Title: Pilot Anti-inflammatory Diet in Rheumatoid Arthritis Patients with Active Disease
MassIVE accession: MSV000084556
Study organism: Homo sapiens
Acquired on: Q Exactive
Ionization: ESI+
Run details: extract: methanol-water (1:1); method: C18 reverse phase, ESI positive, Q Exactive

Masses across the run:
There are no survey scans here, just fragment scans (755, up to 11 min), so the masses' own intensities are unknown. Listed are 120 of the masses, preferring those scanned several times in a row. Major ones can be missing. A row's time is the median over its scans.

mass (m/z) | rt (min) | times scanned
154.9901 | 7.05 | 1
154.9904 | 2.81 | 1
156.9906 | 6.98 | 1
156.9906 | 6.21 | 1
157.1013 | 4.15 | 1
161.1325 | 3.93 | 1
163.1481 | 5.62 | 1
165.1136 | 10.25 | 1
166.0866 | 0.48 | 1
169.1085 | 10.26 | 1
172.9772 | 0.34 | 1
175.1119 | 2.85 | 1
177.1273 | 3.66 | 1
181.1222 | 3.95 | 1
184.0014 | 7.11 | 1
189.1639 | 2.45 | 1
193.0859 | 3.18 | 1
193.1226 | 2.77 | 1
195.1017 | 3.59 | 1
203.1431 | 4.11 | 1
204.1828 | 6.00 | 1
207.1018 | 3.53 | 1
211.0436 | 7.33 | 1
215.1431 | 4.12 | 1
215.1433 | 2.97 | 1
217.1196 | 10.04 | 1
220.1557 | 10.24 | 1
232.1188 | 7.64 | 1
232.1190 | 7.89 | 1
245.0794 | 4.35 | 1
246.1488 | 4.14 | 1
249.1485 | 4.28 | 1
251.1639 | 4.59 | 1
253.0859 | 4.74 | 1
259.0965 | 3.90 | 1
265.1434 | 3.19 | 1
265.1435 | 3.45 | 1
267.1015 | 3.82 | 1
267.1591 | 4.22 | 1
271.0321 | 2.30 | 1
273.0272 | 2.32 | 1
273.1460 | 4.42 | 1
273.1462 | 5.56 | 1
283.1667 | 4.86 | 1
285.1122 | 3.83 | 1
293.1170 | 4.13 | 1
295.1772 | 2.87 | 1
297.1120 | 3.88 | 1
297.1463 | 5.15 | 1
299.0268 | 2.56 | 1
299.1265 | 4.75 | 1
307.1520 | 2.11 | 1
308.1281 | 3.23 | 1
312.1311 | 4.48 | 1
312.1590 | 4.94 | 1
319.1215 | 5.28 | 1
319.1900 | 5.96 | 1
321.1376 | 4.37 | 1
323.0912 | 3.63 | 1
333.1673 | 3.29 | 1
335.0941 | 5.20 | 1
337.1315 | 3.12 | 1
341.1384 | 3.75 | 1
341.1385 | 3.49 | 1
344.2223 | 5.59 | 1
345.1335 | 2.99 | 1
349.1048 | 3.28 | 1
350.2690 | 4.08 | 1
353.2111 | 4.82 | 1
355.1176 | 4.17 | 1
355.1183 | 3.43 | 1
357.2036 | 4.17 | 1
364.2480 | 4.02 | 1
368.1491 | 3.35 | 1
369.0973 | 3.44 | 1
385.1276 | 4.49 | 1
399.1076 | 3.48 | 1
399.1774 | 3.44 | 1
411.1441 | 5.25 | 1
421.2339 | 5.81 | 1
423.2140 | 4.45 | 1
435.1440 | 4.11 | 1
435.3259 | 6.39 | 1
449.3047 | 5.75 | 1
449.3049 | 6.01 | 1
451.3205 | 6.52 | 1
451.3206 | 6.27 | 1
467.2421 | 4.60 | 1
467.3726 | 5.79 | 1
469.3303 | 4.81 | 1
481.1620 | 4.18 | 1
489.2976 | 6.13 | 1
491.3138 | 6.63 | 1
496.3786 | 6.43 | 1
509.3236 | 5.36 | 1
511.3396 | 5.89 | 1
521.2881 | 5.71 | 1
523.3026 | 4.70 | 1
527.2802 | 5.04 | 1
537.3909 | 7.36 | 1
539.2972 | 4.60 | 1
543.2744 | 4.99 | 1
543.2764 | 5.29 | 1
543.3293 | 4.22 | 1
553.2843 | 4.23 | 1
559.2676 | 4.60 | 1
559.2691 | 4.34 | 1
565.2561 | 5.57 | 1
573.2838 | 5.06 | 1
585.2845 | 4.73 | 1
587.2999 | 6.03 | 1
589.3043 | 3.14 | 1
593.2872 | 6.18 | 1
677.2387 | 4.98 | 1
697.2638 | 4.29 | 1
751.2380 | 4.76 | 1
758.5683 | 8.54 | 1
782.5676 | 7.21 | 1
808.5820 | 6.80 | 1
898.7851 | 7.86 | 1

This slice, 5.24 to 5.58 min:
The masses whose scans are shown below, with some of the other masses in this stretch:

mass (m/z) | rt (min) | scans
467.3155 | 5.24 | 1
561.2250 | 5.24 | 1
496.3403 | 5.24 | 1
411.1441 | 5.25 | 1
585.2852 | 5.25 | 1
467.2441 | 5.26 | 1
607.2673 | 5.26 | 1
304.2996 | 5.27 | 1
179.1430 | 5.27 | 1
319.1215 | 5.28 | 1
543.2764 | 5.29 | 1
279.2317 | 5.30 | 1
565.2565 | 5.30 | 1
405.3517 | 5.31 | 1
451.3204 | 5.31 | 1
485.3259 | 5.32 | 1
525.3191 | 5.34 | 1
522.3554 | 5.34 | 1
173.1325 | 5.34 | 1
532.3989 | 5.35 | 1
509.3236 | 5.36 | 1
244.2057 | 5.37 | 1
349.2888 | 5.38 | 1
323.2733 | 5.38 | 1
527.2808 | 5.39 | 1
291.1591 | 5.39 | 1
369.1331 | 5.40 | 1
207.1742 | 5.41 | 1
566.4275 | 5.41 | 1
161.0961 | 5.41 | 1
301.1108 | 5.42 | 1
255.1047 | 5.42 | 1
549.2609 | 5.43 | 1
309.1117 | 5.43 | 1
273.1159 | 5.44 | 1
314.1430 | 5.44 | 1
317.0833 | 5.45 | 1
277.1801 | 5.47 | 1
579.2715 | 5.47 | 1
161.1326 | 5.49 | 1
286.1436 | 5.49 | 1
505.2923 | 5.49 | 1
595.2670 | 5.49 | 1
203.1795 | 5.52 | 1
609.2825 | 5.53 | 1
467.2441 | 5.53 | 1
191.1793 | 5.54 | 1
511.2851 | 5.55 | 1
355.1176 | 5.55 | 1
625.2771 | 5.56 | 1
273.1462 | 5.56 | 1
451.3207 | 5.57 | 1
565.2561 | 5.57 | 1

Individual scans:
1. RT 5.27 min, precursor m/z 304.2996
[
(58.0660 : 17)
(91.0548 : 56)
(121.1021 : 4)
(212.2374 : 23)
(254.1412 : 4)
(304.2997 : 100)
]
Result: Benzododecinium, CCCCCCCCCCCC[N+](C)(C)Cc1ccccc1 or a close isomer (C21H38N, [M]+). Estimated probability 0.97. Likely class: Benzene and substituted derivatives.
Peak assignments: 304.2997: C21H38N+ (precursor) | 212.2374: C14H30N+ (loss of C7H8) | 121.1021: C9H13+ (loss of C12H25N) | 91.0548: C7H7+ | 58.0660: C3H8N+

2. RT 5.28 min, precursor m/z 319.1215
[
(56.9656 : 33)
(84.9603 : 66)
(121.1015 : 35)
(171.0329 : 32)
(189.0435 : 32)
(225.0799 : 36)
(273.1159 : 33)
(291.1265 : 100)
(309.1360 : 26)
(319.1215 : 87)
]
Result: Neutral losses: CO to 291.1265, CH2O2 to 273.1159. Low-mass fragments fit 121.1015 C9H13+.

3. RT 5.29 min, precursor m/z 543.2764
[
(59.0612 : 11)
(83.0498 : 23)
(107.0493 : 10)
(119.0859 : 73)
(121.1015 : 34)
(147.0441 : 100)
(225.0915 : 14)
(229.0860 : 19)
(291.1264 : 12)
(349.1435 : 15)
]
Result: [M+H]+ of C34H38O6, probably Didemethoxybisabolocurcumin Ether, CC(C)=CC(=O)CC(C)C1CC(O)C(C)=CC1Oc1ccc(C=CC(O)=CC(=O)C=Cc2ccc(O)cc2)cc1. Estimated probability 0.73. Likely class: Diarylheptanoids.
Peak assignments: 349.1435: C22H21O4+ (loss of C12H18O2) | 229.0860: C14H13O3+ | 225.0915: C15H13O2+ | 147.0441: C9H7O2+ coumaroyl acylium | 121.1015: C9H13+ | 119.0859: C9H11+ | 107.0493: C7H7O+ | 83.0498: C5H7O+ (piece *C(=O)C=C(C)C)
Structure candidates for C34H38O6 [M+H]+, most likely first: Didemethoxybisabolocurcumin Ether, CC(C)=CC(=O)CC(C)C1CC(O)C(C)=CC1Oc1ccc(C=CC(O)=CC(=O)C=Cc2ccc(O)cc2)cc1 (0.73) | none of these (0.27)

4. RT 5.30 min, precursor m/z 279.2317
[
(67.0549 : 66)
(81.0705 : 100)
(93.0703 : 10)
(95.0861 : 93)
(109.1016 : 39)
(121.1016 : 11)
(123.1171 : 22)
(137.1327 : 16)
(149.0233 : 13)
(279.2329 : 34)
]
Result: Composition C18H31O2+; not identified further. Estimated probability 1.00. Likely class: Fatty Acyls.
Peak assignments: 279.2329: C18H31O2+ (precursor) | 137.1327: C10H17+ (loss of C8H14O2) | 123.1171: C9H15+ (loss of C9H16O2) | 121.1016: C9H13+ (loss of C9H18O2) | 109.1016: C8H13+ (loss of C10H18O2) | 95.0861: C7H11+ (loss of C11H20O2) | 93.0703: C7H9+ (loss of C11H22O2) | 81.0705: C6H9+ (loss of C12H22O2) | 67.0549: C5H7+

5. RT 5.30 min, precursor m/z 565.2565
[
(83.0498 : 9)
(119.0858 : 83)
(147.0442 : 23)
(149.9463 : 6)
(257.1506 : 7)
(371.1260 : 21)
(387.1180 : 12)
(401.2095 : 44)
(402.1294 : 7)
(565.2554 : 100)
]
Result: Comes out with scan 3, and the two masses fit one molecule, C34H38O6, as [M+H]+ there and [M+Na]+ here. [M+Na]+ of C34H38O6, probably Didemethoxybisabolocurcumin Ether, CC(C)=CC(=O)CC(C)C1CC(O)C(C)=CC1Oc1ccc(C=CC(O)=CC(=O)C=Cc2ccc(O)cc2)cc1. Estimated probability 0.71. Likely class: Diarylheptanoids. This ion alone may not settle the call.
Peak assignments: 565.2554: C34H38NaO6+ (precursor) | 401.2095: C25H30NaO3+ (loss of C9H8O3) | 371.1260: C22H20NaO4+ (loss of C12H18O2) | 257.1506: C15H22NaO2+ | 147.0442: C9H7O2+ coumaroyl acylium | 119.0858: C9H11+ | 83.0498: C5H7O+ (piece *C(=O)C=C(C)C)

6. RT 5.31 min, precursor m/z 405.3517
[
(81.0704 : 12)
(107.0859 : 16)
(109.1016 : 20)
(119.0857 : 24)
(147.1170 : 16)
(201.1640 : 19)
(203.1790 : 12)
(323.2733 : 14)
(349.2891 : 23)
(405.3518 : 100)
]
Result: Tentative composition C30H45+. Estimated probability 0.86.
Peak assignments: 405.3518: C30H45+ (precursor) | 349.2891: C26H37+ (loss of C4H8) | 323.2733: C24H35+ (loss of C6H10) | 203.1790: C15H23+ | 201.1640: C15H21+ | 147.1170: C11H15+ | 119.0857: C9H11+ | 109.1016: C8H13+ | 107.0859: C8H11+ | 81.0704: C6H9+

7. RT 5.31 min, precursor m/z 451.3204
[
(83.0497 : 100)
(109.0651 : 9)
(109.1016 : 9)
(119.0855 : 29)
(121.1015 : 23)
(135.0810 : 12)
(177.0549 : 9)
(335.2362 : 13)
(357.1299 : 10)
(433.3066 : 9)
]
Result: Composition C30H43O3+; not identified further. Estimated probability 1.00.
Peak assignments: 335.2362: C24H31O+ (loss of C6H12O2) | 177.0549: C10H9O3+ | 135.0810: C9H11O+ | 121.1015: C9H13+ | 119.0855: C9H11+ | 109.1016: C8H13+ | 109.0651: C7H9O+ | 83.0497: C5H7O+

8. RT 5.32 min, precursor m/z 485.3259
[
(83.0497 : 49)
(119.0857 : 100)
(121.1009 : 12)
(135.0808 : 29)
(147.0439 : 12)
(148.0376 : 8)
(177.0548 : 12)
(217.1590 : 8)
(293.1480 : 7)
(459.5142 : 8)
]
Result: Composition C30H45O5+; not identified further. Estimated probability 0.96.
Peak assignments: 217.1590: C15H21O+ | 177.0548: C10H9O3+ | 147.0439: C9H7O2+ | 135.0808: C9H11O+ | 121.1009: C9H13+ | 119.0857: C9H11+ | 83.0497: C5H7O+

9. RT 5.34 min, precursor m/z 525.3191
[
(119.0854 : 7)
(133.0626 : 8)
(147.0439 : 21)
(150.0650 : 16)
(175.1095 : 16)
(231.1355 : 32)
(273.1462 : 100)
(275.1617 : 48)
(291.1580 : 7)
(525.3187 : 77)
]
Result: Tentative composition C30H46NaO6+. Estimated probability 0.80.
Peak assignments: 525.3187: C30H46NaO6+ (precursor) | 291.1580: C15H24NaO4+ | 275.1617: C15H24NaO3+ | 273.1462: C15H22NaO3+ | 231.1355: C13H20NaO2+ | 175.1095: C10H16NaO+ | 147.0439: C9H7O2+ | 133.0626: C7H10NaO+ | 119.0854: C9H11+

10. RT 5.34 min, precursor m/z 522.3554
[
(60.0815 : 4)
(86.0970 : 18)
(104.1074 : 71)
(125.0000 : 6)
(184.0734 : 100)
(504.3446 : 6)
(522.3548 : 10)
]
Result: LPC 18:1, C26H52NO7P, [M+H]+; lysophosphatidylcholine by its class-specific fragments.
Peak assignments: 522.3548: C26H53NO7P+ (precursor) | 504.3446: C26H51NO6P+ (loss of H2O) | 184.0734: C5H15NO4P+ | 125.0000: C2H6O4P+ | 104.1074: C5H14NO+ | 86.0970: C5H12N+

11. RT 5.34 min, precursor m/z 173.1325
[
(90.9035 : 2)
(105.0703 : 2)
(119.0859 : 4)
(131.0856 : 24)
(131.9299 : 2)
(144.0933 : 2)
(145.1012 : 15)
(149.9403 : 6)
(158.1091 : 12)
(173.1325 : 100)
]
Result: Composition C13H17+; not identified further. Estimated probability 1.00.
Peak assignments: 173.1325: C13H17+ (precursor) | 158.1091: C12H14+• | 145.1012: C11H13+ (loss of C2H4) | 131.0856: C10H11+ (loss of C3H6) | 119.0859: C9H11+ (loss of C4H6) | 105.0703: C8H9+ (loss of C5H8)

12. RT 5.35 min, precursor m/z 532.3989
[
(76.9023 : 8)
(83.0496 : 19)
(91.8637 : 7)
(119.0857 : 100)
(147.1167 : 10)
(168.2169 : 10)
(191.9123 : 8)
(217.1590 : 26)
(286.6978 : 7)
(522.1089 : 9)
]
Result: Composition C32H54NO5+; not identified further. This scan alone may not settle the call. Estimated probability 0.90.
Peak assignments: 217.1590: C15H21O+ | 147.1167: C11H15+ | 119.0857: C9H11+ | 83.0496: C5H7O+

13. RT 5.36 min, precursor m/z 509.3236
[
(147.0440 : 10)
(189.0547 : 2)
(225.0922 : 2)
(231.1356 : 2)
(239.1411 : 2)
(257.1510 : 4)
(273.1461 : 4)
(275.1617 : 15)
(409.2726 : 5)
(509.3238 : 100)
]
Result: Tentative composition C30H46NaO5+. Estimated probability 0.75.
Peak assignments: 509.3238: C30H46NaO5+ (precursor) | 409.2726: C25H38NaO3+ (loss of C5H8O2) | 275.1617: C15H24NaO3+ | 273.1461: C15H22NaO3+ | 257.1510: C15H22NaO2+ | 239.1411: C15H20NaO+ | 231.1356: C13H20NaO2+ | 225.0922: C15H13O2+ | 189.0547: C11H9O3+ | 147.0440: C9H7O2+

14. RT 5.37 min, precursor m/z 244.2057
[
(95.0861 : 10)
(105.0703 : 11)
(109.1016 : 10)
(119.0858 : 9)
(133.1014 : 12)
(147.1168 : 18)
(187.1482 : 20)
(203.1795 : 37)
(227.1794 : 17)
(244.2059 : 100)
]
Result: Composition C17H26N+; not identified further. Estimated probability 0.98.
Peak assignments: 244.2059: C17H26N+ (precursor) | 227.1794: C17H23+ (loss of NH3) | 203.1795: C15H23+ (loss of C2H3N) | 187.1482: C14H19+ (loss of C3H7N) | 147.1168: C11H15+ (loss of C6H11N) | 133.1014: C10H13+ (loss of C7H13N) | 119.0858: C9H11+ (loss of C8H15N) | 109.1016: C8H13+ (loss of C9H13N) | 105.0703: C8H9+ (loss of C9H17N) | 95.0861: C7H11+ (loss of C10H15N)

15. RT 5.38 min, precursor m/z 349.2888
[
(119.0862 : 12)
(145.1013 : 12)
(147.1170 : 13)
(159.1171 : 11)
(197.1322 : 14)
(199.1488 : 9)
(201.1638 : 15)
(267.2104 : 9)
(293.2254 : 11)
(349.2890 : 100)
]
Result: Ranked ion formulas (unconfirmed): C26H37+, score 0.86. If C26H37+: assigned product ions: 267.2104 C20H27+, 201.1638 C15H21+, 199.1488 C15H19+, 197.1322 C15H17+, 159.1171 C12H15+, 147.1170 C11H15+, 145.1013 C11H13+, 119.0862 C9H11+.

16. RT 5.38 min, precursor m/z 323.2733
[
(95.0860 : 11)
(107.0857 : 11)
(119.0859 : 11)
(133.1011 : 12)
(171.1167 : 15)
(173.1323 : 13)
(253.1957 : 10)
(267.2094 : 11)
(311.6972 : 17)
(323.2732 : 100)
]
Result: Composition C24H35+; not identified further. This scan alone may not settle the call. Estimated probability 0.92.
Peak assignments: 323.2732: C24H35+ (precursor) | 253.1957: C19H25+ (loss of C5H10) | 173.1323: C13H17+ (loss of C11H18) | 171.1167: C13H15+ (loss of C11H20) | 133.1011: C10H13+ (loss of C14H22) | 119.0859: C9H11+ | 107.0857: C8H11+ | 95.0860: C7H11+

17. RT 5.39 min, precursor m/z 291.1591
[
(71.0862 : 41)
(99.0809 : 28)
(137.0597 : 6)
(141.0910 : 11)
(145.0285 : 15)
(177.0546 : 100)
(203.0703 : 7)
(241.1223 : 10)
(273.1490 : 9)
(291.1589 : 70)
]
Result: Composition C17H23O4+; not identified further. Estimated probability 1.00.
Peak assignments: 291.1589: C17H23O4+ (precursor) | 273.1490: C17H21O3+ (loss of H2O) | 241.1223: C16H17O2+ | 203.0703: C12H11O3+ (loss of C5H12O) | 177.0546: C10H9O3+ (loss of C7H14O) | 145.0285: C9H5O2+ (loss of C8H18O2) | 141.0910: C8H13O2+ (loss of C9H10O2) | 137.0597: C8H9O2+ (loss of C9H14O2) | 99.0809: C6H11O+ (loss of C11H12O3) | 71.0862: C5H11+

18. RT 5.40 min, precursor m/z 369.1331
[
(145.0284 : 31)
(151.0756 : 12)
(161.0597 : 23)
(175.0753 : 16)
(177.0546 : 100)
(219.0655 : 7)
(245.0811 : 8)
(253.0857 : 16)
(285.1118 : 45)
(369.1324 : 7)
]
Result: [M+H]+, C21H20O6, C(=O)(C=Cc1ccc(O)c(OC)c1)CC(=O)C=Cc1ccc(O)c(OC)c1, curcumin [level 2] The isomer COc1ccc(C=CC(=O)CC(=O)C=Cc2cccc(O)c2OC)cc1O fits about as well. (Phenylpropanoids and polyketides / Diarylheptanoids).
Peak assignments: 369.1324: C21H21O6+ (precursor) | 285.1118: C17H17O4+ (loss of C4H4O2) | 253.0857: C16H13O3+ (loss of C5H8O3) | 245.0811: C14H13O4+ (loss of C7H8O2) | 219.0655: C12H11O4+ (loss of C9H10O2) | 177.0546: C10H9O3+ (loss of C11H12O3) | 175.0753: C11H11O2+ (loss of C10H10O4) | 161.0597: C10H9O2+ | 151.0756: C9H11O2+ | 145.0284: C9H5O2+

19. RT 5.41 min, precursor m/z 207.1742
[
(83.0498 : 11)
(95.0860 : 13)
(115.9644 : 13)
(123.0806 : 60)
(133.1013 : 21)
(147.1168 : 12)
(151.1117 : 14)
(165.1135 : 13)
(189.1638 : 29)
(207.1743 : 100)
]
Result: Composition C14H23O+; not identified further. Estimated probability 1.00.
Peak assignments: 207.1743: C14H23O+ (precursor) | 189.1638: C14H21+ (loss of H2O) | 151.1117: C10H15O+ (loss of C4H8) | 147.1168: C11H15+ (loss of C3H8O) | 133.1013: C10H13+ (loss of C4H10O) | 123.0806: C8H11O+ (loss of C6H12) | 95.0860: C7H11+ (loss of C7H12O) | 83.0498: C5H7O+ (loss of C9H16)

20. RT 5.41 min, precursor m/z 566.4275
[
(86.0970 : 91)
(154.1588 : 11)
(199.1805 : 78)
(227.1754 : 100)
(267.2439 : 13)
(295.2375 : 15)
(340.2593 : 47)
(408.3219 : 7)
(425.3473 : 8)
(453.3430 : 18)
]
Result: Ion C30H56N5O5+, likely [M+H]+ of C30H55N5O5; structure open. Estimated probability 0.97. Likely class: Carboxylic acids and derivatives.
Peak assignments: 453.3430: C24H45N4O4+ (loss of C6H11NO) | 408.3219: C23H42N3O3+ (loss of C7H14N2O2) | 340.2593: C18H34N3O3+ | 267.2439: C16H31N2O+ | 227.1754: C12H23N2O2+ | 199.1805: C11H23N2O+ | 154.1588: C10H20N+ | 86.0970: C5H12N+
Structure candidates for C30H55N5O5 [M+H]+, most likely first: CC(C)CC1NC(=O)C(CC(C)C)NC(=O)C(CC(C)C)NC(=O)C(CC(C)C)NC(=O)C(CC(C)C)NC1=O (0.19) | Viscumamide, CCC(C)C1NC(=O)C(CC(C)C)NC(=O)C(C(C)CC)NC(=O)C(CC(C)C)NC(=O)C(CC(C)C)NC1=O (0.13) | Clavatustide C, CCC(C)C1NC(=O)C(CC(C)C)NC(=O)C(CC(C)C)NC(=O)C(CC(C)C)NC(=O)C(C(C)CC)NC1=O (0.07) | Cyclo-(L-Ile-Leu-Leu-Leu-Leu), CCC(C)C1NC(=O)C(CC(C)C)NC(=O)C(CC(C)C)NC(=O)C(CC(C)C)NC(=O)C(CC(C)C)NC1=O (0.07) | none of these (0.54)

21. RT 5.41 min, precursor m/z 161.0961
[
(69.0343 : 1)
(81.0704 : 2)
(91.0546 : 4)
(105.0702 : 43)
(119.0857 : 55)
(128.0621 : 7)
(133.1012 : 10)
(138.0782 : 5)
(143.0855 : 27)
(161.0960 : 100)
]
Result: Composition C11H13O+; not identified further. Estimated probability 1.00.
Peak assignments: 161.0960: C11H13O+ (precursor) | 143.0855: C11H11+ (loss of H2O) | 133.1012: C10H13+ (loss of CO) | 128.0621: C10H8+• | 119.0857: C9H11+ (loss of C2H2O) | 105.0702: C8H9+ (loss of C3H4O) | 91.0546: C7H7+ (loss of C4H6O) | 81.0704: C6H9+ (loss of C5H4O)

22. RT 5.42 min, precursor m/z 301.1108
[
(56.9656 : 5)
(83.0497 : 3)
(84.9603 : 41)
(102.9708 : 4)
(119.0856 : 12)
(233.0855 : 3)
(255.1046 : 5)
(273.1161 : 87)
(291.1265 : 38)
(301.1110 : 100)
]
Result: Neutral losses: CO to 273.1161. Low-mass fragments fit 119.0856 C9H11+.

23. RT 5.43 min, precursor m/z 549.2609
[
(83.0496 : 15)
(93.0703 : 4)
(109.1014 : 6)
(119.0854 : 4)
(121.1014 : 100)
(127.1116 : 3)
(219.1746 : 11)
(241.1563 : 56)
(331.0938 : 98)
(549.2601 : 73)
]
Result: Ion C34H38NaO5+, likely [M+Na]+ of C34H38O5; structure open. Estimated probability 0.90. Likely class: Diarylheptanoids. This ion alone may not settle the call.
Peak assignments: 549.2601: C34H38NaO5+ (precursor) | 331.0938: C19H16NaO4+ | 241.1563: C15H22NaO+ | 219.1746: C15H23O+ | 121.1014: C9H13+ | 109.1014: C8H13+ | 83.0496: C5H7O+

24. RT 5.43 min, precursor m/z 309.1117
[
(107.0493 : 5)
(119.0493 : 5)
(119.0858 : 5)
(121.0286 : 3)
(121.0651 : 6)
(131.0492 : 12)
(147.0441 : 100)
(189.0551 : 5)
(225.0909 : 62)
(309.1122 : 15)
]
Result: Level 2: Bisdemethoxycurcumin | C19H16O4 | [M+H]+ | O=C(C=Cc1ccc(O)cc1)CC(=O)C=Cc1ccc(O)cc1 The spectrum does not separate it from 5-hydroxy-1,7-bis(4-hydroxyphenyl)hepta-1,4,6-trien-3-one (O=C(C=Cc1ccc(O)cc1)C=C(O)C=Cc1ccc(O)cc1).
Peak assignments: 309.1122: C19H17O4+ (precursor) | 225.0909: C15H13O2+ (loss of C4H4O2) | 189.0551: C11H9O3+ (loss of C8H8O) | 147.0441: C9H7O2+ (loss of C10H10O2) | 131.0492: C9H7O+ (loss of C10H10O3) | 121.0651: C8H9O+ (loss of C11H8O3) | 121.0286: C7H5O2+ (loss of C12H12O2) | 119.0493: C8H7O+ (loss of C11H10O3) | 107.0493: C7H7O+

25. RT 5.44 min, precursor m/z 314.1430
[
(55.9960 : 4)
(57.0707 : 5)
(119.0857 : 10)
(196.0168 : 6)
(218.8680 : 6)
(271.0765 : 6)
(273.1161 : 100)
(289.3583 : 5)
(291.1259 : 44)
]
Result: Low-mass fragments fit 119.0857 C9H11+, 57.0707 C4H9+.

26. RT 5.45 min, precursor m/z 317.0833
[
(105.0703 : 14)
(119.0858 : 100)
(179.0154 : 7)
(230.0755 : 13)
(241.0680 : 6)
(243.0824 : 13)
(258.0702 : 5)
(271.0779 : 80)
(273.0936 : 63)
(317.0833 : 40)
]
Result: Neutral losses: CO2 to 273.0936, CH2O2 to 271.0779, C2H2O3 to 243.0824. Low-mass fragments fit 119.0858 C9H11+, 105.0703 C8H9+.

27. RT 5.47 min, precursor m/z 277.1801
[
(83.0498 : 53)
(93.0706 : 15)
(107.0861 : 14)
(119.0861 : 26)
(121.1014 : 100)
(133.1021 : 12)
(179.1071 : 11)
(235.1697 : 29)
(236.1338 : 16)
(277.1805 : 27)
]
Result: Composition C17H25O3+; not identified further. Estimated probability 0.99.
Peak assignments: 277.1805: C17H25O3+ (precursor) | 235.1697: C15H23O2+ (loss of C2H2O) | 179.1071: C11H15O2+ (loss of C6H10O) | 133.1021: C10H13+ (loss of C7H12O3) | 121.1014: C9H13+ (loss of C8H12O3) | 119.0861: C9H11+ (loss of C8H14O3) | 107.0861: C8H11+ (loss of C9H14O3) | 93.0706: C7H9+ (loss of C10H16O3) | 83.0498: C5H7O+ (loss of C12H18O2)

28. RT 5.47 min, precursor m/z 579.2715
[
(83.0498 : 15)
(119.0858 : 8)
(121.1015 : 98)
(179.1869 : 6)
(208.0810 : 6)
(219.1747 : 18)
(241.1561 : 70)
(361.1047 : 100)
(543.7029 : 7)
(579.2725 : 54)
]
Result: Ranked ion formulas (unconfirmed): C35H40NaO6+, score 0.13. Low-mass fragments fit 121.1015 C9H13+, 119.0858 C9H11+, 83.0498 C5H7O+.

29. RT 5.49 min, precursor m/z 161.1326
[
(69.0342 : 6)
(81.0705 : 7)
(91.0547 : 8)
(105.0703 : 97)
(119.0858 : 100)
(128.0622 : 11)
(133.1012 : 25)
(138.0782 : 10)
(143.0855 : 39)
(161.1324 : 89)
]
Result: Composition C12H17+; not identified further. Estimated probability 1.00.
Peak assignments: 161.1324: C12H17+ (precursor) | 133.1012: C10H13+ (loss of C2H4) | 119.0858: C9H11+ (loss of C3H6) | 105.0703: C8H9+ (loss of C4H8) | 91.0547: C7H7+ (loss of C5H10) | 81.0705: C6H9+ (loss of C6H8)
Structure candidates for C12H18O [M+H-H2O]+, most likely first: 1-ethenyl-2-methyl-5-prop-1-en-2-ylcyclohex-2-en-1-ol, C=CC1(O)CC(C(=C)C)CC=C1C (0.13) | CC1(C)C2CC=C(C3(O)CC3)C1C2 (0.07) | 3-(6,6-dimethyl-2-bicyclo[3.1.1]hept-2-enyl)prop-2-en-1-ol, CC1(C)C2CC=C(C=CCO)C1C2 (0.04) | 4,7-dimethyl-2,3,4,4a,5,6-hexahydronaphthalen-2-ol, CC1=CC2=CC(O)CC(C)C2CC1 (0.03) | none of these (0.73)

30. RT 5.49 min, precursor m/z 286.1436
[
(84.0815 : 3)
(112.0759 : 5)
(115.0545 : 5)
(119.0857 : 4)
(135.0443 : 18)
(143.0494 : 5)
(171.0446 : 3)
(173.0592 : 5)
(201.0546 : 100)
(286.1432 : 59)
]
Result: Level 2: Piperine | C17H19NO3 | [M+H]+ | O=C(C=CC=Cc1ccc2c(c1)OCO2)N1CCCCC1.
Peak assignments: 286.1432: C17H20NO3+ (precursor) | 201.0546: C12H9O3+ (piece *C(=O)C=CC=Cc1ccc2c(c1)OCO2) | 173.0592: C11H9O2+ (piece *C=CC=Cc1ccc2c(c1)OCO2) | 171.0446: C11H7O2+ (loss of C6H13NO) | 143.0494: C10H7O+ (loss of C7H13NO2) | 135.0443: C8H7O2+ (loss of C9H13NO) | 115.0545: C9H7+ (loss of C8H13NO3) | 112.0759: C6H10NO+ (piece *C(=O)N1CCCCC1) | 84.0815: C5H10N+ tetrahydropyridinium (piperidine type)

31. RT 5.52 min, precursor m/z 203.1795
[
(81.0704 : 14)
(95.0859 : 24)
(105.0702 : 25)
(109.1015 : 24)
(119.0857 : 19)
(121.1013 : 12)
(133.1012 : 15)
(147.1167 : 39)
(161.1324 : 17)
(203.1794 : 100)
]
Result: Composition C15H23+; not identified further. Estimated probability 1.00.
Peak assignments: 203.1794: C15H23+ (precursor) | 161.1324: C12H17+ (loss of C3H6) | 147.1167: C11H15+ (loss of C4H8) | 133.1012: C10H13+ (loss of C5H10) | 121.1013: C9H13+ (loss of C6H10) | 119.0857: C9H11+ (loss of C6H12) | 109.1015: C8H13+ (loss of C7H10) | 105.0702: C8H9+ (loss of C7H14) | 95.0859: C7H11+ (loss of C8H12) | 81.0704: C6H9+ (loss of C9H14)

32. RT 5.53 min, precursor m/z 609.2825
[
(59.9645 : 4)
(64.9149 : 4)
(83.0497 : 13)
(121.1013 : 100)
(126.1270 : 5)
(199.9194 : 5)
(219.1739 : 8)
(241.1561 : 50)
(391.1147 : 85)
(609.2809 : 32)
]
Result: Ranked ion formulas (unconfirmed): C36H42NaO7+, score 0.31; C33H46KO8+, score 0.09. Low-mass fragments fit 121.1013 C9H13+, 83.0497 C5H7O+.

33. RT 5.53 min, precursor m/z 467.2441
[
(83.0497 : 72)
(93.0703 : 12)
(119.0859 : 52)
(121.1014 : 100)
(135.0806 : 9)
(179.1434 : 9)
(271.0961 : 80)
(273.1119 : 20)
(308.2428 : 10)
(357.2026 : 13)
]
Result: Low-mass fragments fit 135.0806 C9H11O+, 121.1014 C9H13+, 119.0859 C9H11+, 93.0703 C7H9+, 83.0497 C5H7O+.

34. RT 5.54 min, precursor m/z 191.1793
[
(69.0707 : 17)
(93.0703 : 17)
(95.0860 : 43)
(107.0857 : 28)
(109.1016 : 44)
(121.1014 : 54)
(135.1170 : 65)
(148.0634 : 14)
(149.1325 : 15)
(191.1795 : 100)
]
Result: Composition C14H23+; not identified further. Estimated probability 1.00.
Peak assignments: 191.1795: C14H23+ (precursor) | 149.1325: C11H17+ (loss of C3H6) | 135.1170: C10H15+ (loss of C4H8) | 121.1014: C9H13+ (loss of C5H10) | 109.1016: C8H13+ (loss of C6H10) | 107.0857: C8H11+ (loss of C6H12) | 95.0860: C7H11+ (loss of C7H12) | 93.0703: C7H9+ (loss of C7H14) | 69.0707: C5H9+ (loss of C9H14)

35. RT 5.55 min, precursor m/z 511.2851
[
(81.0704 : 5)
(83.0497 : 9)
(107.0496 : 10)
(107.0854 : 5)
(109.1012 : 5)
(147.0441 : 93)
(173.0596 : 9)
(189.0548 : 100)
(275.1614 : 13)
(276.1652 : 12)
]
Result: Low-mass fragments fit 109.1012 C8H13+, 107.0496 C7H7O+, 83.0497 C5H7O+.

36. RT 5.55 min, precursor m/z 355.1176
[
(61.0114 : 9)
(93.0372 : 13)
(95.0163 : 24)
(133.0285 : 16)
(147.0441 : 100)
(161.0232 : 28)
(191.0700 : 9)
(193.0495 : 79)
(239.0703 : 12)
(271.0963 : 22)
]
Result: Ion C20H19O6+, likely [M+H]+ of C20H18O6; structure open. Estimated probability 0.94.
Peak assignments: 271.0963: C16H15O4+ (loss of C4H4O2) | 239.0703: C15H11O3+ (loss of C5H8O3) | 193.0495: C10H9O4+ (loss of C10H10O2) | 191.0700: C11H11O3+ (loss of C9H8O3) | 161.0232: C9H5O3+ (loss of C11H14O3) | 147.0441: C9H7O2+ | 133.0285: C8H5O2+

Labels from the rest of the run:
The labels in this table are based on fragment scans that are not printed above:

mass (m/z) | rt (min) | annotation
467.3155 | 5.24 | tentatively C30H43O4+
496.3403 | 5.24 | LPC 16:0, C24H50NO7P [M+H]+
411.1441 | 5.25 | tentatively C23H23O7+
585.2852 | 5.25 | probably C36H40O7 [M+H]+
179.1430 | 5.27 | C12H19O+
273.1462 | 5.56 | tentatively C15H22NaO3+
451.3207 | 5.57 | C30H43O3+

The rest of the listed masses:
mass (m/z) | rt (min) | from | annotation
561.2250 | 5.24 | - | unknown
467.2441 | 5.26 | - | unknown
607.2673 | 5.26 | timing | probably [M+Na]+ of the molecule that gives 585.2852 (C36H40O7)
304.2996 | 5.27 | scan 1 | Benzododecinium or an isomer, C21H38N [M]+, usually a lab contaminant
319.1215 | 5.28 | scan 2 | unknown
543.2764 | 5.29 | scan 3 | likely Didemethoxybisabolocurcumin Ether, C34H38O6 [M+H]+
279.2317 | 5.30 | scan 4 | C18H31O2+
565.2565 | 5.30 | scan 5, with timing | probably [M+Na]+ of the molecule that gives 543.2764 (likely Didemethoxybisabolocurcumin Ether)
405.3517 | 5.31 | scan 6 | tentatively C30H45+
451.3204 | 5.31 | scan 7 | C30H43O3+
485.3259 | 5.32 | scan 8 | C30H45O5+
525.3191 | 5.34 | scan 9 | tentatively C30H46NaO6+
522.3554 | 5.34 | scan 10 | LPC 18:1, C26H52NO7P [M+H]+
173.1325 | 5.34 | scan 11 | C13H17+
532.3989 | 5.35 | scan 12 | probably C32H54NO5+
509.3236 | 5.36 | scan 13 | tentatively C30H46NaO5+
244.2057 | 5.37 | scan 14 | C17H26N+
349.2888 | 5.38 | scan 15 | unknown
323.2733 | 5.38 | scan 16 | probably C24H35+
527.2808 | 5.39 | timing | probably [M+H]+ of the molecule that gives 549.2609 (C34H38O5)
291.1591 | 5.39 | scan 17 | C17H23O4+
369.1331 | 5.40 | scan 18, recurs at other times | putatively curcumin or an isomer, C21H20O6 [M+H]+ (perhaps background, or a peak's tail)
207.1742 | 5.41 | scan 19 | C14H23O+
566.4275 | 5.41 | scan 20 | probably C30H55N5O5 [M+H]+
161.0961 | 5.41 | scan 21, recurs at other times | C11H13O+ (perhaps background, or a peak's tail)
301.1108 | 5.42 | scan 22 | unknown
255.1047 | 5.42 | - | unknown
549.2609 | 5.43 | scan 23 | probably C34H38O5 [M+Na]+
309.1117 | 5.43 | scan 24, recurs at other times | putatively Bisdemethoxycurcumin or an isomer, C19H16O4 [M+H]+ (perhaps background, or a peak's tail)
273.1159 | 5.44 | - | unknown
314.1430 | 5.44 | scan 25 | unknown
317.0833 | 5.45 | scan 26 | unknown
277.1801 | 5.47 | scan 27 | C17H25O3+
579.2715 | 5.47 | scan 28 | unknown
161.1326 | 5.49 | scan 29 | C12H17+
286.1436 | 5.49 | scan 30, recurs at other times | putatively Piperine, C17H19NO3 [M+H]+ (perhaps background, or a peak's tail)
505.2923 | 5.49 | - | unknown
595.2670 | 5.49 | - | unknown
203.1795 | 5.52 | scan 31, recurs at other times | C15H23+ (perhaps background, or a peak's tail)
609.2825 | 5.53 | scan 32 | unknown
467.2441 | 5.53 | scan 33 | unknown
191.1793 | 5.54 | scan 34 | C14H23+
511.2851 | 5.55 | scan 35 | unknown
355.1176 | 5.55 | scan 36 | probably C20H18O6 [M+H]+
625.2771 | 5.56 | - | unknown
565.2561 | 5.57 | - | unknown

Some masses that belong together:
- At 5.25 min, 2 masses probably come from one molecule, C36H40O7: 585.2852 [M+H]+ and 607.2673 [M+Na]+.
- At 5.29 min, 2 masses probably come from one molecule, likely Didemethoxybisabolocurcumin Ether (C34H38O6): 543.2764 [M+H]+ and 565.2565 [M+Na]+.
- At 5.43 min, 2 masses probably come from one molecule, C34H38O5: 549.2609 [M+Na]+ and 527.2808 [M+H]+.